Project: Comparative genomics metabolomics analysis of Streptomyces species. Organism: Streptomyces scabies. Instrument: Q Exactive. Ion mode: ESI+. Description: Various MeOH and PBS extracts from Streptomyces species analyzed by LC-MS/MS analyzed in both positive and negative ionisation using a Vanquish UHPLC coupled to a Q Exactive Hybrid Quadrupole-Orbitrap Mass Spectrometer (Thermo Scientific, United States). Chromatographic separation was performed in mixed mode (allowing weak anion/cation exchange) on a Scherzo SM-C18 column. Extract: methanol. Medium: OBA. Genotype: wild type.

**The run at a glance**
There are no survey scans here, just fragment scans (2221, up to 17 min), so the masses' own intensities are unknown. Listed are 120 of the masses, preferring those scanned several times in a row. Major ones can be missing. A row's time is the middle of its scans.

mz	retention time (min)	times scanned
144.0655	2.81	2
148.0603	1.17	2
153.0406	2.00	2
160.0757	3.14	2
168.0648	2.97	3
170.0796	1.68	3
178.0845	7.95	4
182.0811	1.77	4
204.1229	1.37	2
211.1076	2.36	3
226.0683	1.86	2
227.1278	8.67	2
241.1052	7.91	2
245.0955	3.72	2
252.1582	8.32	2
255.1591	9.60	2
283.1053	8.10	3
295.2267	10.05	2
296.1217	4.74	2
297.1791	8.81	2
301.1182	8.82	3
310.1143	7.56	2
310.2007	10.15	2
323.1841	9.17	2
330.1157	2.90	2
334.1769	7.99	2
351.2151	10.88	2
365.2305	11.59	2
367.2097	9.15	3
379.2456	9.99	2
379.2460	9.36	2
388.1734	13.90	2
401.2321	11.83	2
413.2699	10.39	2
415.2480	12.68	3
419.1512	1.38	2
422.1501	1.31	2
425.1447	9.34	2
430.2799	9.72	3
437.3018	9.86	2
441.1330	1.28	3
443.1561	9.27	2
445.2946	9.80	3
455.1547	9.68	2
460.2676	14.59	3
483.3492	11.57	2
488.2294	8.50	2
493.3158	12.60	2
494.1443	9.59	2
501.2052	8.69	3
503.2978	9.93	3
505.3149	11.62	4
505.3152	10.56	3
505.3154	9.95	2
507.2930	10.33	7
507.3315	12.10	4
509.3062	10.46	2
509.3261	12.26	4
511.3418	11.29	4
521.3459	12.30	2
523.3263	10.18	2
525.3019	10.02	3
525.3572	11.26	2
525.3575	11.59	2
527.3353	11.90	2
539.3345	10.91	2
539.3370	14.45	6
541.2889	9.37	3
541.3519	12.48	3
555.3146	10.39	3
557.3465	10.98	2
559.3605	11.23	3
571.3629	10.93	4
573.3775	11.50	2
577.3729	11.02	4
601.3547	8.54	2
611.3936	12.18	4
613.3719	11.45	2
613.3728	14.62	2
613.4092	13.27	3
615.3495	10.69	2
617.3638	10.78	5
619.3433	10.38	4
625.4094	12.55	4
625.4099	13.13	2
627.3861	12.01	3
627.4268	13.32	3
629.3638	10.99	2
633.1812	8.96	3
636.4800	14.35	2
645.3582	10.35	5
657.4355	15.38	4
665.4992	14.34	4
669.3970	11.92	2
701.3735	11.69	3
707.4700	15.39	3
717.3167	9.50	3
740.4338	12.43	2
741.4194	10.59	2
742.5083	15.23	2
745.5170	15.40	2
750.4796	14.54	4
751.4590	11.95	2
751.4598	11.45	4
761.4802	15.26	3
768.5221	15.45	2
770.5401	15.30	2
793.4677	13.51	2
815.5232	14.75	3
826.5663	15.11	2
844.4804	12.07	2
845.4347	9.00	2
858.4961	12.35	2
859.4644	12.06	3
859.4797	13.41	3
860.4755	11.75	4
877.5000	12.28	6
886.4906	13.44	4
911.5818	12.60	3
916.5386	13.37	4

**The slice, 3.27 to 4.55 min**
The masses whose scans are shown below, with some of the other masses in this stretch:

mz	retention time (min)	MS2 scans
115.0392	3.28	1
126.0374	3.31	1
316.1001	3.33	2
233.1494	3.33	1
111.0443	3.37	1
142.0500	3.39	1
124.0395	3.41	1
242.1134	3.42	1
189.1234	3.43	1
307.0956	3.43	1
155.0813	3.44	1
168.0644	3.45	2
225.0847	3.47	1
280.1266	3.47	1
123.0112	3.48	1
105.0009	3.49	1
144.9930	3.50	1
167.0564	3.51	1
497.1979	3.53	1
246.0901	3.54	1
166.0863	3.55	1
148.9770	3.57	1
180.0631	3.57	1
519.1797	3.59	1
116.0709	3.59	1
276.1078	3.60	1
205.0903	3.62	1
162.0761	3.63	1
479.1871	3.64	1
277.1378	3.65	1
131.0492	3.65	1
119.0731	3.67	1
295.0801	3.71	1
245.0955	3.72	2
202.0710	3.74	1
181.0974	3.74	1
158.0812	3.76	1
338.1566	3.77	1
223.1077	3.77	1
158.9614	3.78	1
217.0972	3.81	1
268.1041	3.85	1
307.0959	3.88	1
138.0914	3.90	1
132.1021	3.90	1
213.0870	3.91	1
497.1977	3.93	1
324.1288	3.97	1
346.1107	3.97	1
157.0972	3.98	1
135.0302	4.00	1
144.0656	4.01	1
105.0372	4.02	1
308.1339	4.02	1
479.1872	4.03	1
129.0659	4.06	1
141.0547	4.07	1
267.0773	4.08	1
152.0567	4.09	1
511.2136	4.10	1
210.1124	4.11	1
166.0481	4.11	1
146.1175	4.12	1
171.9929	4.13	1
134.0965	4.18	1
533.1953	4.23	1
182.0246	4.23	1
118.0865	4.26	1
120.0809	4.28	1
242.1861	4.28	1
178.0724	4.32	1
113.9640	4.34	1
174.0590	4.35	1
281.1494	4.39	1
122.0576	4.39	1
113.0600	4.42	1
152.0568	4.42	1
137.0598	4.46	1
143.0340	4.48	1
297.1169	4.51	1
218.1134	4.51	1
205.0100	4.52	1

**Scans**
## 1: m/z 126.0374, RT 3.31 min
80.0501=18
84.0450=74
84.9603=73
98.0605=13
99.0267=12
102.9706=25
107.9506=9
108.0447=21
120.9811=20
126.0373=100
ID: Neutral losses: HCN to 99.0267.

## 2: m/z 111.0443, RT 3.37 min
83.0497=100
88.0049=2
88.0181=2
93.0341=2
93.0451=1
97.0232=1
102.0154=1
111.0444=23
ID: Likely formula C6H6O2 ([M+H]+, ion C6H7O2+). Estimated probability 0.80.
Fragment ions: 83.0497 C5H7O+ (CO lost); 111.0444 precursor
Possible structures for C6H6O2 [M+H]+ (probability): Hydroquinone, Oc1ccc(O)cc1: 0.09; Resorcinol, Oc1cccc(O)c1: 0.06; Catechol, Oc1ccccc1O: 0.06; 5-Methylfurfural, Cc1ccc(C=O)o1: 0.04; other: 0.75

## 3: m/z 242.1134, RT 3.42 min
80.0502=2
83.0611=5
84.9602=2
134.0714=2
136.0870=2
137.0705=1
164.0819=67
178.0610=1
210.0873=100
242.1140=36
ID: Likely formula C10H15N3O4 ([M+H]+, ion C10H16N3O4+). Estimated probability 0.99.
Fragment ions: 83.0611 C4H7N2+ (C6H9NO4 lost); 164.0819 C8H10N3O+ (C2H6O3 lost); 210.0873 C9H12N3O3+ (CH4O lost); 242.1140 precursor

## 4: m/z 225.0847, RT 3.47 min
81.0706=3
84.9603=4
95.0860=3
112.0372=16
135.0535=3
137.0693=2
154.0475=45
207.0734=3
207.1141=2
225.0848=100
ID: Likely formula C8H14N2O4 ([M+Na]+, ion C8H14N2NaO4+). Estimated probability 0.95. Likely class: Carboxylic acids and derivatives.
Fragment ions: 81.0706 C6H9+ (C2H5N2NaO4 lost); 95.0860 C7H11+ (CH3N2NaO4 lost); 112.0372 C3H7NNaO2+ (C5H7NO2 lost); 135.0535 C5H8N2NaO+ (C3H6O3 lost); 137.0693 C5H10N2NaO+ (C3H4O3 lost); 154.0475 C5H9NNaO3+ (C3H5NO lost); 207.0734 C8H12N2NaO3+ (H2O lost); 225.0848 precursor
Possible structures for C8H14N2O4 [M+Na]+ (probability): Hydroxyprolyl-Alanine, CC(NC(=O)C1CC(O)CN1)C(=O)O: 0.11; 2-[[(2S)-2-acetamidopropanoyl]amino]propanoic acid, CC(=O)NC(C)C(=O)NC(C)C(=O)O: 0.11; other: 0.78

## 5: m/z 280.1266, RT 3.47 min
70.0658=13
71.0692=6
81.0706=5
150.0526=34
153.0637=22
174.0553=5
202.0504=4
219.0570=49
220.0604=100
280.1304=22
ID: Composition C11H19N3NaO4+; not identified further. This ion alone may not settle the call.

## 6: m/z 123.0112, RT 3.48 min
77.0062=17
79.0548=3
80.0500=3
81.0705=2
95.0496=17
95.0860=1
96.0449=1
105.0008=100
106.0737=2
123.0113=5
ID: Likely formula C3H6O3S ([M+H]+, ion C3H7O3S+). Estimated probability 0.97.
Fragment ions: 77.0062 C2H5OS+ (CH2O2 lost); 105.0008 C3H5O2S+ (H2O lost); 123.0113 precursor

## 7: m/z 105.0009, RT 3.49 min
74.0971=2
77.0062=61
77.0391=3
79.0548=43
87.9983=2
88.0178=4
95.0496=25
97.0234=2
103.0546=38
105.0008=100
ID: Comes out with scan 6, and together they fit one molecule, C3H6O3S, as [M+H]+ there and [M+H-H2O]+ here. Going by this scan only: Neutral losses: CO to 77.0062.

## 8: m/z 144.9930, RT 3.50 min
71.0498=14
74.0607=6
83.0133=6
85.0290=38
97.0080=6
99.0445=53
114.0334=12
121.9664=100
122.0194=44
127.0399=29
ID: Elutes with scan 6, and the two masses fit one molecule, C3H6O3S, as [M+H]+ there and [M+Na]+ here. So this ion is probably C3H6NaO3S+.

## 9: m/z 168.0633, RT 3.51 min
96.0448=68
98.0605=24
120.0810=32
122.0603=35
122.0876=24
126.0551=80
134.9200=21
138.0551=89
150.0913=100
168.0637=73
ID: Best ion formula, uncertain: C6H11NNaO3+. This ion alone may not settle the call.

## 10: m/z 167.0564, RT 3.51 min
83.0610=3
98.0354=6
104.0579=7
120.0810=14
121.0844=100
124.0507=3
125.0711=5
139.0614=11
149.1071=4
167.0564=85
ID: Best ion formula, uncertain: C6H7N4O2+. This spectrum alone may not be enough to confirm it.

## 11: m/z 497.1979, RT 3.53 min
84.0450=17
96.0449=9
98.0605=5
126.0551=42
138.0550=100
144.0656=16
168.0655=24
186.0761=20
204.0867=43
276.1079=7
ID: Level 2: (NAG)(NAM)-None | C19H32N2O13 | [M+H]+ | CC(=O)NC1C(OC2C(CO)OC(O)C(NC(C)=O)C2OC(C)C(=O)O)OC(CO)C(O)C1O Stereochemistry is not determined.
Fragment ions: 84.0450 C4H6NO+; 98.0605 C5H8NO+; 126.0551 C6H8NO2+; 138.0550 C7H8NO2+; 144.0656 C6H10NO3+; 168.0655 C8H10NO3+; 186.0761 C8H12NO4+; 204.0867 C8H14NO5+ HexNAc oxonium; 276.1079 C11H18NO7+ from *C1C(CO)OC(O)C(NC(C)=O)C1OC(C)C(=O)O

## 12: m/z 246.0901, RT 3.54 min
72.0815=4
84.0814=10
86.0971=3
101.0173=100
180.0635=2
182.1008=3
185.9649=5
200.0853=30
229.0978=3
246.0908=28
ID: Likely formula C9H15N3O3S ([M+H]+, ion C9H16N3O3S+). Estimated probability 0.82.
Fragment ions: 84.0814 C5H10N+ (C4H6N2O3S lost); 101.0173 C3H5N2S+ (C6H11NO3 lost); 200.0853 C8H14N3OS+ (CH2O2 lost); 246.0908 precursor
Possible structures for C9H15N3O3S [M+H]+ (probability): CC(C)C(NC(=O)C1CSC(N)=N1)C(=O)O (in silico): 0.21; other: 0.79

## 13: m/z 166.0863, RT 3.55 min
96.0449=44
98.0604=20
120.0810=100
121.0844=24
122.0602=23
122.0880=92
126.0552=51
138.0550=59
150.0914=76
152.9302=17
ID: Likely formula C9H11NO2 ([M+H]+, ion C9H12NO2+). Estimated probability 0.73.
Fragment ions: 96.0449 C5H6NO+ (C4H6O lost); 98.0604 C5H8NO+ (C4H4O lost); 120.0810 C8H10N+ (CH2O2 lost); 122.0602 C7H8NO+ (C2H4O lost); 126.0552 C6H8NO2+ (C3H4 lost); 138.0550 C7H8NO2+ (C2H4 lost)

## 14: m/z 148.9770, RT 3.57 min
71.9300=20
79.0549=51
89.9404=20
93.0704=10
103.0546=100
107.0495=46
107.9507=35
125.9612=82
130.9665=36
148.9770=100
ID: Reads as iron adduct ion (FeC2H7NO3+). Estimated probability 0.97.

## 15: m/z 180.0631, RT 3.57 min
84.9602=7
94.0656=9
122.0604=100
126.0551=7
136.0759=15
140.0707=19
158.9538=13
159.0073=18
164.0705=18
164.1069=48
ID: Composition C7H11NNaO3+; not identified further. This ion alone may not settle the call. Estimated probability 0.93.
Fragment ions: 94.0656 C6H8N+ (CH3NaO3 lost); 122.0604 C7H8NO+; 126.0551 C6H8NO2+ (CH3NaO lost); 140.0707 C7H10NO2+ (HNaO lost)

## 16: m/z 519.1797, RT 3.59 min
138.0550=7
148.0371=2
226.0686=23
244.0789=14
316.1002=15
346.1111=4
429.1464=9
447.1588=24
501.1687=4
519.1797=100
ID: Appears at about the same time as scan 11, and the two masses fit one molecule, C19H32N2O13, as [M+H]+ there and [M+Na]+ here. Likely (NAG)(NAM)-None, CC(=O)NC1C(OC2C(CO)OC(O)C(NC(C)=O)C2OC(C)C(=O)O)OC(CO)C(O)C1O (C19H32N2O13, [M+Na]+). Estimated probability 0.75. Likely class: Organooxygen compounds.
Fragment ions: 138.0550 C7H8NO2+; 148.0371 C6H7NNaO2+; 226.0686 C8H13NNaO5+; 244.0789 C8H15NNaO6+; 316.1002 C11H19NNaO8+; 346.1111 C12H21NNaO9+ (C7H11NO4 lost); 447.1588 C16H28N2NaO11+ (C3H4O2 lost); 501.1687 C19H30N2NaO12+ (H2O lost); 519.1797 precursor
Possible structures for C19H32N2O13 [M+Na]+ (probability): (NAG)(NAM)-None, CC(=O)NC1C(OC2C(CO)OC(O)C(NC(C)=O)C2OC(C)C(=O)O)OC(CO)C(O)C1O: 0.75; CC(=O)NC(C=O)C(OC(C)C(=O)O)C(OC1OC(CO)C(O)C(O)C1NC(C)=O)C(O)CO: 0.10; beta-MurNAc-(1->4)-GlcpNAc, CC(=O)NC1C(O)OC(CO)C(OC2OC(CO)C(O)C(OC(C)C(=O)O)C2NC(C)=O)C1O: 0.03; other: 0.12

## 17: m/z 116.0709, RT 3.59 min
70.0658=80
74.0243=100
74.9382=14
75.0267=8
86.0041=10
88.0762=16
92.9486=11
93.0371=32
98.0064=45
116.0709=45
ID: Likely formula C5H9NO2 ([M+H]+, ion C5H10NO2+). Estimated probability 0.86.
Fragment ions: 70.0658 C4H8N+ (CH2O2 lost); 74.0243 C2H4NO2+ (C3H6 lost); 88.0762 C4H10NO+ (CO lost); 116.0709 precursor

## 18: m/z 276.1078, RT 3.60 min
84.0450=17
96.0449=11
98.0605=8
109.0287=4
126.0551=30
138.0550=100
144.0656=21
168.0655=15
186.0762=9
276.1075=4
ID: Likely N-Acetylmuramic Acid, CC(=O)NC1C(O)OC(CO)C(O)C1OC(C)C(=O)O (C11H19NO8, [M+H-H2O]+). Estimated probability 0.77. Likely class: Organooxygen compounds.
Fragment ions: 84.0450 C4H6NO+ (C7H12O6 lost); 96.0449 C5H6NO+ (C6H12O6 lost); 98.0605 C5H8NO+ (C6H10O6 lost); 126.0551 C6H8NO2+ (C5H10O5 lost); 138.0550 C7H8NO2+ (C4H10O5 lost); 144.0656 C6H10NO3+ (C5H8O4 lost); 168.0655 C8H10NO3+ (C3H8O4 lost); 186.0762 C8H12NO4+ (C3H6O3 lost); 276.1075 precursor
Possible structures (probability): N-Acetylmuramic Acid, CC(=O)NC1C(O)OC(CO)C(O)C1OC(C)C(=O)O as [M+H-H2O]+: 0.77; CC(O)=NC1C2OCC(O2)C(O)C1OC(C)C(=O)O as [M+H]+: 0.13; other: 0.10

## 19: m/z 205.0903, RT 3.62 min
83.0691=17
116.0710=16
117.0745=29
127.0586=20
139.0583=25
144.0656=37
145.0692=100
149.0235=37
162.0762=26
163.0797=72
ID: Best ion formula, uncertain: C8H14NO5+. The selected precursor is its M+1 isotope peak.

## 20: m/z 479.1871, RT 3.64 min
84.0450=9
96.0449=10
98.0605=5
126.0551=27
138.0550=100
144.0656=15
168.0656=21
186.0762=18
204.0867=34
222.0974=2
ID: [M+H-H2O]+ of C19H32N2O13; probably (NAG)(NAM)-None, CC(=O)NC1C(OC2C(CO)OC(O)C(NC(C)=O)C2OC(C)C(=O)O)OC(CO)C(O)C1O or a near isomer. Estimated probability 0.82.
Fragment ions: 84.0450 C4H6NO+; 96.0449 C5H6NO+; 98.0605 C5H8NO+; 126.0551 C6H8NO2+; 138.0550 C7H8NO2+; 144.0656 C6H10NO3+; 168.0656 C8H10NO3+; 186.0762 C8H12NO4+; 204.0867 C8H14NO5+
Possible structures (probability): (NAG)(NAM)-None, CC(=O)NC1C(OC2C(CO)OC(O)C(NC(C)=O)C2OC(C)C(=O)O)OC(CO)C(O)C1O as [M+H-H2O]+: 0.26; (NAG)(anNAM)-None, CC(=O)NC1C(OC2C3COC(O3)C(NC(C)=O)C2OC(C)C(=O)O)OC(CO)C(O)C1O as [M+H]+: 0.07; beta-MurNAc-(1->4)-GlcpNAc, CC(=O)NC1C(O)OC(CO)C(OC2OC(CO)C(O)C(OC(C)C(=O)O)C2NC(C)=O)C1O as [M+H-H2O]+: 0.07; CC(=O)NC1C(OC(=O)C(C)OC2C(O)C(CO)OC(O)C2NC(C)=O)OC(CO)C(O)C1O as [M+H-H2O]+: 0.03; other: 0.57

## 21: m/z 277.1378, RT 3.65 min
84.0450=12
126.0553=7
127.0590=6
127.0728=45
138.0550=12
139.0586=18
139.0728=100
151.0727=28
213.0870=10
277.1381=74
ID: Possibly a dimer of the ion at 139.0728. Low-mass fragments fit 126.0553 C6H8NO2+, 84.0450 C4H6NO+.

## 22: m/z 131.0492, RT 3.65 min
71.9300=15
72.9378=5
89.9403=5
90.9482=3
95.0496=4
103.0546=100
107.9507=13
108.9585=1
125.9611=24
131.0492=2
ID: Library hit: Cinnamic acid; C9H8O2; [M+H-H2O]+; O=C(O)C=Cc1ccccc1.
Fragment ions: 103.0546 C8H7+ (CO lost); 131.0492 precursor

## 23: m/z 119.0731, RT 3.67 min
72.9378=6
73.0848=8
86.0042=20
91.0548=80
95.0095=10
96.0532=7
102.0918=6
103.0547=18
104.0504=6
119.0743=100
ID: Low-mass fragments fit 103.0547 C8H7+, 91.0548 C7H7+. Possible markers: 91.0548 (benzyl or tropylium).

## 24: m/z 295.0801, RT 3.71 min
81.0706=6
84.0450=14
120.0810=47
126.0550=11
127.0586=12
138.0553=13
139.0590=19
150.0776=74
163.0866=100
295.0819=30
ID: Best ion formula, uncertain: C10H16KN4O4+. This ion alone may not settle the call. Estimated probability 0.51.
Fragment ions: 81.0706 C6H9+; 84.0450 C4H6NO+; 120.0810 C8H10N+ (C2H6KN3O4 lost); 126.0550 C6H8NO2+ (C4H8KN3O2 lost); 138.0553 C7H8NO2+ (C3H8KN3O2 lost); 163.0866 C9H11N2O+ (CH5KN2O3 lost); 295.0819 precursor

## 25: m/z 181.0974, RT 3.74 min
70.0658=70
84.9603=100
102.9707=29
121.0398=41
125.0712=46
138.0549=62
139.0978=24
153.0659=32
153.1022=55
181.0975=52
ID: Composition C9H13N2O2+; not identified further. A better scan would help confirm this. Estimated probability 0.94.
Fragment ions: 70.0658 C4H8N+ (C5H5NO2 lost); 121.0398 C6H5N2O+ (C3H8O lost); 125.0712 C6H9N2O+ (C3H4O lost); 138.0549 C7H8NO2+ (C2H5N lost); 153.0659 C7H9N2O2+ (C2H4 lost); 153.1022 C8H13N2O+ (CO lost); 181.0975 precursor

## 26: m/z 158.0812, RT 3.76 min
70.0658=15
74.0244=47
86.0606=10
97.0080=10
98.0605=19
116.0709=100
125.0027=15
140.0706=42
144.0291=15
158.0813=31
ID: Likely formula C7H11NO3 ([M+H]+, ion C7H12NO3+). Estimated probability 0.73.
Fragment ions: 70.0658 C4H8N+ (C3H4O3 lost); 74.0244 C2H4NO2+ (C5H8O lost); 86.0606 C4H8NO+ (C3H4O2 lost); 98.0605 C5H8NO+ (C2H4O2 lost); 116.0709 C5H10NO2+ (C2H2O lost); 140.0706 C7H10NO2+ (H2O lost); 158.0813 precursor

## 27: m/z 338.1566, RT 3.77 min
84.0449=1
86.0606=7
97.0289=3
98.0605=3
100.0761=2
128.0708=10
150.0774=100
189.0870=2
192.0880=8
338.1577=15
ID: Likely formula C13H19N7O4 ([M+H]+, ion C13H20N7O4+). Estimated probability 0.82.
Fragment ions: 86.0606 C4H8NO+; 128.0708 C6H10NO2+; 150.0774 C6H8N5+ (C7H12N2O4 lost); 192.0880 C8H10N5O+ (C5H10N2O3 lost); 338.1577 precursor

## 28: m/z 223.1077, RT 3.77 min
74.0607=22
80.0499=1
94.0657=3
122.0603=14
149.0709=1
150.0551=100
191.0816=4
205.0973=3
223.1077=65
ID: Likely formula C11H14N2O3 ([M+H]+, ion C11H15N2O3+). Estimated probability 0.76.
Fragment ions: 74.0607 C3H8NO+ (C8H7NO2 lost); 122.0603 C7H8NO+ (C4H7NO2 lost); 150.0551 C8H8NO2+ (C3H7NO lost); 223.1077 precursor

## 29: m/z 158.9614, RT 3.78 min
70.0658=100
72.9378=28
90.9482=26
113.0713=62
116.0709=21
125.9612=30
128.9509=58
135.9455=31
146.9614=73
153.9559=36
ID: Reads as salt cluster ion. A better scan would help confirm this. Estimated probability 0.78.

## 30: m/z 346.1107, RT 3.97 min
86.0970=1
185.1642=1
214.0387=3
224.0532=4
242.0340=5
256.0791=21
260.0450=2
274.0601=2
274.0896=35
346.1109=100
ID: Likely formula C12H21NO9 ([M+Na]+, ion C12H21NNaO9+). Estimated probability 0.97.
Fragment ions: 224.0532 C8H11NNaO5+ (C4H10O4 lost); 256.0791 C9H15NNaO6+ (C3H6O3 lost); 274.0896 C9H17NNaO7+ (C3H4O2 lost); 346.1109 precursor

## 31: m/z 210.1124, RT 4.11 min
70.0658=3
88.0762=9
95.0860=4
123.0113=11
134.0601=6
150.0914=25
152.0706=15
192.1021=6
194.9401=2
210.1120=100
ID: Likely formula C11H15NO3 ([M+H]+, ion C11H16NO3+). Estimated probability 0.84.
Fragment ions: 70.0658 C4H8N+ (C7H8O3 lost); 88.0762 C4H10NO+ (C7H6O2 lost); 95.0860 C7H11+ (C4H5NO3 lost); 134.0601 C8H8NO+ (C3H8O2 lost); 150.0914 C9H12NO+ (C2H4O2 lost); 152.0706 C8H10NO2+ (C3H6O lost); 192.1021 C11H14NO2+ (H2O lost); 210.1120 precursor
Possible structures for C11H15NO3 [M+H]+ (probability): CC(=O)CC(C)Nc1ccc(O)c(O)c1 (in silico): 0.11; CC(=O)CC(C)Nc1cc(O)ccc1O (in silico): 0.03; other: 0.86

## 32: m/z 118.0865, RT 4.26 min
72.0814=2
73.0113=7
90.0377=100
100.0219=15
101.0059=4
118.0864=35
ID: Best ion formula, uncertain: C5H12NO2+. May be an in-source fragment. Much of the strong signal is not assigned to this ion.

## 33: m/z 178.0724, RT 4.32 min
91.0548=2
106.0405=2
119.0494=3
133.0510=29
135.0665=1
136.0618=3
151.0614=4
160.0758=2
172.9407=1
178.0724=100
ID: Likely formula C7H7N5O ([M+H]+, ion C7H8N5O+). Estimated probability 0.91.
Fragment ions: 106.0405 C5H4N3+ (C2H4N2O lost); 133.0510 C6H5N4+ (CH3NO lost); 135.0665 C6H7N4+ (HNCO lost); 136.0618 C5H6N5+ (C2H2O lost); 151.0614 C6H7N4O+ (HCN lost); 178.0724 precursor
Possible structures for C7H7N5O [M+H]+ (probability): 2-Amino-4-hydroxypteridine, Cc1cnc2[nH]c(=N)nc(O)c2n1: 0.10; 2-(methylamino)-1H-pteridin-4-one, CNc1nc(=O)c2nccnc2[nH]1: 0.05; other: 0.85

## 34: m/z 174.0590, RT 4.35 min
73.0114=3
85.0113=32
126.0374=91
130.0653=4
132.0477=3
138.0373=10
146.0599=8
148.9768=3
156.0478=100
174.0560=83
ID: Neutral losses: H2O to 156.0478.

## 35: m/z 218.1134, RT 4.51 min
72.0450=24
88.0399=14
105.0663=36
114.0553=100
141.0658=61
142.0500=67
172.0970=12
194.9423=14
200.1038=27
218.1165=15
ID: Likely formula C8H15N3O4 ([M+H]+, ion C8H16N3O4+). Estimated probability 0.98.
Fragment ions: 72.0450 C3H6NO+ (C5H10N2O3 lost); 88.0399 C3H6NO2+ (C5H10N2O2 lost); 105.0663 C3H9N2O2+ (C5H7NO2 lost); 114.0553 C5H8NO2+ (C3H8N2O2 lost); 141.0658 C6H9N2O2+ (C2H7NO2 lost); 142.0500 C6H8NO3+ (C2H8N2O lost); 200.1038 C8H14N3O3+ (H2O lost); 218.1165 precursor

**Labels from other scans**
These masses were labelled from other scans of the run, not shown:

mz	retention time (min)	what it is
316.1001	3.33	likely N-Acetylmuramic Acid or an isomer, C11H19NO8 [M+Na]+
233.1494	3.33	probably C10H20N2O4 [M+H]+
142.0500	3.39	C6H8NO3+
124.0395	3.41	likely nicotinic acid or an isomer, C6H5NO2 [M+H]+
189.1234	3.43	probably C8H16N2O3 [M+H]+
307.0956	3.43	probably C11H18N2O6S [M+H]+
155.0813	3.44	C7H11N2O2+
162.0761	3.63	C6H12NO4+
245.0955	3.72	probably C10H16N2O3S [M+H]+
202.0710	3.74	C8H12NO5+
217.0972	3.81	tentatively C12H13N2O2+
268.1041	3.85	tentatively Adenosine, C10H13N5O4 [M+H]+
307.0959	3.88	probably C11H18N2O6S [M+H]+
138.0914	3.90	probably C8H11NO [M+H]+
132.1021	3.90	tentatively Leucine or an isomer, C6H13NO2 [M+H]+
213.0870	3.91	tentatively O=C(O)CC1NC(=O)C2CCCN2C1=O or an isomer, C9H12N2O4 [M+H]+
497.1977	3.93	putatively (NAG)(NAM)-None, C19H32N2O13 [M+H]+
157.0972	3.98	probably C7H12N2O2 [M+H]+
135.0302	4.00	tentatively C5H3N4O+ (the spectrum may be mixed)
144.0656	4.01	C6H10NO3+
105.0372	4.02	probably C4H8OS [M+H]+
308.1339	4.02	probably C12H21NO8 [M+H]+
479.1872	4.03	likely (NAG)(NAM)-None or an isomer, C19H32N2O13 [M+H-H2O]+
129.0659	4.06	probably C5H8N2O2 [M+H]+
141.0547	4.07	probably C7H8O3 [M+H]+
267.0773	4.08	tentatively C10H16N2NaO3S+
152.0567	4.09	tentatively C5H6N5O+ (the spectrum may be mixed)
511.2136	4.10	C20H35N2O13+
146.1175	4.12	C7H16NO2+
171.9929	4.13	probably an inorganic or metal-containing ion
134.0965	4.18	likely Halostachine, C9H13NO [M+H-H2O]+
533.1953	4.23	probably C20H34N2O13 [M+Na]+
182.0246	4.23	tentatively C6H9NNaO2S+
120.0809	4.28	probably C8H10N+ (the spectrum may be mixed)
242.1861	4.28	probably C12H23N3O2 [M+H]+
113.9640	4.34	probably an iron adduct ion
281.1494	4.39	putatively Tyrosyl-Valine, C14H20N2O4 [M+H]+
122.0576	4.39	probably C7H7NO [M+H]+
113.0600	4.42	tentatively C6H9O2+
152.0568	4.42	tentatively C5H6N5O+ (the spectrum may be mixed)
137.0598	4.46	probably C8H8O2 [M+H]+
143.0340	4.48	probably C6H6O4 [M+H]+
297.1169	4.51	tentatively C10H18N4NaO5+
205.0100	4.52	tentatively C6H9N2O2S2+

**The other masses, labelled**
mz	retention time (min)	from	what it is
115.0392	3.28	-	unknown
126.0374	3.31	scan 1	unknown
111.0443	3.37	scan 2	probably C6H6O2 [M+H]+
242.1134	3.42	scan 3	probably C10H15N3O4 [M+H]+
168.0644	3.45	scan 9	tentatively C6H11NNaO3+
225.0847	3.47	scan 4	probably C8H14N2O4 [M+Na]+
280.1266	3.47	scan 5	probably C11H19N3NaO4+
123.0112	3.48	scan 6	probably C3H6O3S [M+H]+
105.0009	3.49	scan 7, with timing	probably [M+H-H2O]+ of the molecule that gives 123.0112 (C3H6O3S)
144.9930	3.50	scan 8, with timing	probably [M+Na]+ of the molecule that gives 123.0112 (C3H6O3S)
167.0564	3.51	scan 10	tentatively C6H7N4O2+
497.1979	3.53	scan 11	putatively (NAG)(NAM)-None, C19H32N2O13 [M+H]+
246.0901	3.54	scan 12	probably C9H15N3O3S [M+H]+
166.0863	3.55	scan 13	probably C9H11NO2 [M+H]+
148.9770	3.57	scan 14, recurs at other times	probably an iron adduct ion (perhaps background, or a peak's tail)
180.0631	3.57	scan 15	probably C7H11NNaO3+
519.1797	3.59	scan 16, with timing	probably [M+Na]+ of the molecule that gives 497.1979 (putatively (NAG)(NAM)-None)
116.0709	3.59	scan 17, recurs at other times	probably C5H9NO2 [M+H]+ (perhaps background, or a peak's tail)
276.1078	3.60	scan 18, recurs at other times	likely N-Acetylmuramic Acid, C11H19NO8 [M+H-H2O]+ (perhaps background, or a peak's tail)
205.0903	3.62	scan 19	perhaps an isotope peak of C8H14NO5+
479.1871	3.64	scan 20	likely (NAG)(NAM)-None or an isomer, C19H32N2O13 [M+H-H2O]+
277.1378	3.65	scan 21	unknown
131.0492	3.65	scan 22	putatively Cinnamic acid, C9H8O2 [M+H-H2O]+
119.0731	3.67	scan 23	unknown
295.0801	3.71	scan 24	tentatively C10H16KN4O4+
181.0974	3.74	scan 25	probably C9H13N2O2+
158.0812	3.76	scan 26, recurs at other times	probably C7H11NO3 [M+H]+ (perhaps background, or a peak's tail)
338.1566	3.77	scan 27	probably C13H19N7O4 [M+H]+
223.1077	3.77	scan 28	probably C11H14N2O3 [M+H]+
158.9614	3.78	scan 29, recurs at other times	probably a salt cluster ion (perhaps background, or a peak's tail)
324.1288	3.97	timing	probably [M+H]+ of the molecule that gives 346.1107 (C12H21NO9)
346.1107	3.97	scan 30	probably C12H21NO9 [M+Na]+
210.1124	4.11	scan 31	probably C11H15NO3 [M+H]+
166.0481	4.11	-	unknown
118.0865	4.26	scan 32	tentatively C5H12NO2+ (the spectrum may be mixed)
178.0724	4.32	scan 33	probably C7H7N5O [M+H]+
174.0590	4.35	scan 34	unknown
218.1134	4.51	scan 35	probably C8H15N3O4 [M+H]+

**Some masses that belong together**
- At 3.48 min, 3 masses probably come from one molecule, C3H6O3S: 123.0112 [M+H]+, 144.9930 [M+Na]+ and 105.0009 [M+H-H2O]+.
- At 3.53 min, 2 masses probably come from one molecule, putatively (NAG)(NAM)-None (C19H32N2O13): 497.1979 [M+H]+ and 519.1797 [M+Na]+.
- At 3.97 min, 2 masses probably come from one molecule, C12H21NO9: 346.1107 [M+Na]+ and 324.1288 [M+H]+.